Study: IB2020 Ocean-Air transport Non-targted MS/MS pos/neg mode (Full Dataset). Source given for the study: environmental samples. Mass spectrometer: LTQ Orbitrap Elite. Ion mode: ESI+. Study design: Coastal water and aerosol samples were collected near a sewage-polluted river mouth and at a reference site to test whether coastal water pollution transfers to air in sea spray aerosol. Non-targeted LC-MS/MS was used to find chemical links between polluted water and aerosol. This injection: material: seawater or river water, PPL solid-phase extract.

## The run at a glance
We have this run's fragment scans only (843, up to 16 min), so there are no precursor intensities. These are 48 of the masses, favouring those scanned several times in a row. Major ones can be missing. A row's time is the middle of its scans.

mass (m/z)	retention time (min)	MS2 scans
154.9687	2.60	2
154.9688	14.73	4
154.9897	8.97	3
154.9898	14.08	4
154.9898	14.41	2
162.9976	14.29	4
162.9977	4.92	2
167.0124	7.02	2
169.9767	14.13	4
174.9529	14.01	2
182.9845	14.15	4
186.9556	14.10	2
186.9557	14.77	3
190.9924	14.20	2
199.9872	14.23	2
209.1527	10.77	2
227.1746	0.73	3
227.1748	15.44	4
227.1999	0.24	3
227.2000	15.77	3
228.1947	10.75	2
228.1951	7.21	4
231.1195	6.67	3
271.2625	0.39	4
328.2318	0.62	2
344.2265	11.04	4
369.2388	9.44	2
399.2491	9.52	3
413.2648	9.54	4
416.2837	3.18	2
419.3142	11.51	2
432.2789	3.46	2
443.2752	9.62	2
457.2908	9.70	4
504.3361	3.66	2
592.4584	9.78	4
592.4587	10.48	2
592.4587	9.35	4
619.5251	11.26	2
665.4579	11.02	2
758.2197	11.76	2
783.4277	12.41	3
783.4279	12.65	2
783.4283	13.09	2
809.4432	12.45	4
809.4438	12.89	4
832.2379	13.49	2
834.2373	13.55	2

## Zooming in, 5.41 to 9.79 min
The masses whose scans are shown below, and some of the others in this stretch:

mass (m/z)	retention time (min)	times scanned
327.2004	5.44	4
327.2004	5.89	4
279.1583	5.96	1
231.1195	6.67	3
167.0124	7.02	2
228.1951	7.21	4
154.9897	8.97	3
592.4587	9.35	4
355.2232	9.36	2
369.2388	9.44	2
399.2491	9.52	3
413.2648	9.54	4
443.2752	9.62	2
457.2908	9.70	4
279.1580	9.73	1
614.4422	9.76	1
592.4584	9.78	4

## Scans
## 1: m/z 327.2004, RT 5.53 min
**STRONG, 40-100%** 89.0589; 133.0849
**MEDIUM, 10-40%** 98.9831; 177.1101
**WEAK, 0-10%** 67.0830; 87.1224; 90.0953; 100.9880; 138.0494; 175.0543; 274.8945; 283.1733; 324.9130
heptaethylene glycol, OCCOCCOCCOCCOCCOCCOCCO or a close isomer (C14H30O8, [M+H]+). Confidence 0.93. Class: Organooxygen compounds.
Peak formulas, by exact mass: 283.1733 C12H27O7+ (C2H4O lost); 89.0589 C4H9O2+
Structure candidates for C14H30O8 [M+H]+, most likely first: heptaethylene glycol, OCCOCCOCCOCCOCCOCCOCCO (48%); not listed (52%)

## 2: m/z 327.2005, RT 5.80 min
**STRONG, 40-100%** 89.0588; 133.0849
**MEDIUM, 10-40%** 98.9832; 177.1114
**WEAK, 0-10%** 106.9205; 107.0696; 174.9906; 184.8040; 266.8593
heptaethylene glycol, OCCOCCOCCOCCOCCOCCOCCO or a close isomer (C14H30O8, [M+H]+). Confidence 0.93. Class: Organooxygen compounds.
Peak formulas, by exact mass: 107.0696 C4H11O3+; 89.0588 C4H9O2+
Structure candidates for C14H30O8 [M+H]+, most likely first: heptaethylene glycol, OCCOCCOCCOCCOCCOCCOCCO (48%); not listed (52%)

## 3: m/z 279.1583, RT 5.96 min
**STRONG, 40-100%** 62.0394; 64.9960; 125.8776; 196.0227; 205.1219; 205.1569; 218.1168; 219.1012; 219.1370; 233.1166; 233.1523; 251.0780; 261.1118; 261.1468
Ion formula C16H23O4+; adduct and structure open. Confidence 0.98.
Peak formulas, by exact mass: 261.1468 C16H21O3+ (H2O lost); 233.1523 C15H21O2+ (CH2O2 lost); 233.1166 C14H17O3+ (C2H6O lost); 219.1370 C14H19O2+ (C2H4O2 lost); 219.1012 C13H15O3+ (C3H8O lost); 205.1569 C14H21O+ (C2H2O3 lost); 205.1219 C13H17O2+ (C3H6O2 lost)
Structure candidates for C16H22O4 [M+H]+, most likely first: 3-(2-adamantylidene)-4-ethoxy-4-oxobutanoic acid, CCOC(=O)C(CC(=O)O)=C1C2CC3CC(C2)CC1C3 (13%); COc1cc(C(=O)O)c(O)c2c1C(C)(C)CCC2(C)C (6%); not listed (81%)

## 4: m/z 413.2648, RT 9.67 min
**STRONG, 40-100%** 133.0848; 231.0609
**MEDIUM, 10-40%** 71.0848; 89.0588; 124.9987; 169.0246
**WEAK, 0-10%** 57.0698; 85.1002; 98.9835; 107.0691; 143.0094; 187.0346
Tentatively 2-[2-(2-tridecoxyethoxy)ethoxy]ethyl dihydrogen phosphate, CCCCCCCCCCCCCOCCOCCOCCOP(=O)(O)O or a related isomer (C19H41O7P, [M+H]+). Confidence 0.51. Class: Organic phosphoric acids and derivatives.
Peak formulas, by exact mass: 231.0609 C6H16O7P+ (C13H26 lost); 187.0346 C4H12O6P+; 169.0246 C4H10O5P+; 143.0094 C2H8O5P+; 124.9987 C2H6O4P+; 107.0691 C4H11O3+; 89.0588 C4H9O2+; 85.1002 C6H13+; 71.0848 C5H11+
Structure candidates for C19H41O7P [M+H]+, most likely first: 2-[2-(2-tridecoxyethoxy)ethoxy]ethyl dihydrogen phosphate, CCCCCCCCCCCCCOCCOCCOCCOP(=O)(O)O (37%); CC(C)CCCCCCCCCCOCCOCCOCCOP(=O)(O)O (23%); CCCCCCCCCCCCCOP(=O)(O)OCCOCCOCCO (3%); not listed (37%)

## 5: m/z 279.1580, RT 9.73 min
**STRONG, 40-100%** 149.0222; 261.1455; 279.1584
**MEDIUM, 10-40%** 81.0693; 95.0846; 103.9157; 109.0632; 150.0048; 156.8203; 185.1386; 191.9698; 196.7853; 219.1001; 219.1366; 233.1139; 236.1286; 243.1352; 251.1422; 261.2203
Ion C16H23O4+, likely [M+H]+ of C16H22O4; structure open. Confidence 0.82. Class: Benzene and substituted derivatives.
Peak formulas, by exact mass: 279.1584 C16H23O4+ precursor; 261.1455 C16H21O3+ (H2O lost); 243.1352 C16H19O2+ (2 H2O lost); 233.1139 C14H17O3+ (C2H6O lost); 219.1366 C14H19O2+ (C2H4O2 lost); 219.1001 C13H15O3+ (C3H8O lost); 149.0222 C8H5O3+ (C8H18O lost); 109.0632 C7H9O+ (C9H14O3 lost); 95.0846 C7H11+ (C9H12O4 lost); 81.0693 C6H9+ (C10H14O4 lost)

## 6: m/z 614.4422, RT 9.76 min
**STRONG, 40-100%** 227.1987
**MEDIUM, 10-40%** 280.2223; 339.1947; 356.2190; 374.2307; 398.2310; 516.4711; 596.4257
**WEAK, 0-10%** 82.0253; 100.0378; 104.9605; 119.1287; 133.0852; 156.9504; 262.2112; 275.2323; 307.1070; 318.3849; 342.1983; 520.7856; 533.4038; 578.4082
Tentative composition C32H65NNaO6S+. Confidence 0.51.
Peak formulas, by exact mass: 596.4257 C32H63NNaO5S+ (H2O lost); 516.4711 C32H63NNaO2+ (H2O4S lost); 398.2310 C19H37NNaO4S+; 356.2190 C17H35NNaO3S+; 339.1947 C17H32NaO3S+; 280.2223 C15H31NNaO2+; 275.2323 C17H32NaO+; 262.2112 C15H29NNaO+; 227.1987 C14H27O2+; 104.9605 H2NaO3S+
Structure candidates for C32H65NO6S [M+Na]+, most likely first: CC(C)CCCCCCCCCCCC(O)C(CS(=O)(=O)O)NC(=O)C(O)CCCCCCCCCCC(C)C (16%); not listed (84%)

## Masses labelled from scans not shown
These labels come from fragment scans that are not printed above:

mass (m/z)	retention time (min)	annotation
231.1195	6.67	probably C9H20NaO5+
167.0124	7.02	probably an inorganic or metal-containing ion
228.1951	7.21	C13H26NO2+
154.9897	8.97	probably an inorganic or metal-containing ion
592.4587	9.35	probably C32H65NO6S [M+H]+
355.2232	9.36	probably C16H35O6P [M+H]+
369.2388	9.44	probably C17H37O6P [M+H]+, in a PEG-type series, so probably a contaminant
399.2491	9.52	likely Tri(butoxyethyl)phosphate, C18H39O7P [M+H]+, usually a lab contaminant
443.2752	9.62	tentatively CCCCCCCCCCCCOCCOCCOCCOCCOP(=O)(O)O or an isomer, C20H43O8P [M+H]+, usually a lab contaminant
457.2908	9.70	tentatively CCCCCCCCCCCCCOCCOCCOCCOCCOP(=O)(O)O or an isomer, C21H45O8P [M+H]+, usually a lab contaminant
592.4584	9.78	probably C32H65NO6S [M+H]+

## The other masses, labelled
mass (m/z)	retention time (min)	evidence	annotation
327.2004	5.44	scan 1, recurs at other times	heptaethylene glycol or an isomer, C14H30O8 [M+H]+, usually a lab contaminant (perhaps background, or a peak's tail)
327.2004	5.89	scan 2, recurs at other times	heptaethylene glycol or an isomer, C14H30O8 [M+H]+, usually a lab contaminant (perhaps background, or a peak's tail)
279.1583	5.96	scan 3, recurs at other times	C16H23O4+ (perhaps background, or a peak's tail)
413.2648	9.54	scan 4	tentatively 2-[2-(2-tridecoxyethoxy)ethoxy]ethyl dihydrogen phosphate or an isomer, C19H41O7P [M+H]+, usually a lab contaminant
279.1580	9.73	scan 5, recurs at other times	probably C16H22O4 [M+H]+ (perhaps background, or a peak's tail)
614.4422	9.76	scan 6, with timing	probably [M+Na]+ of the molecule that gives 592.4584 (C32H65NO6S)

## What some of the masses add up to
- At 9.78 min, 2 masses probably come from one molecule, C32H65NO6S: 592.4584 [M+H]+ and 614.4422 [M+Na]+.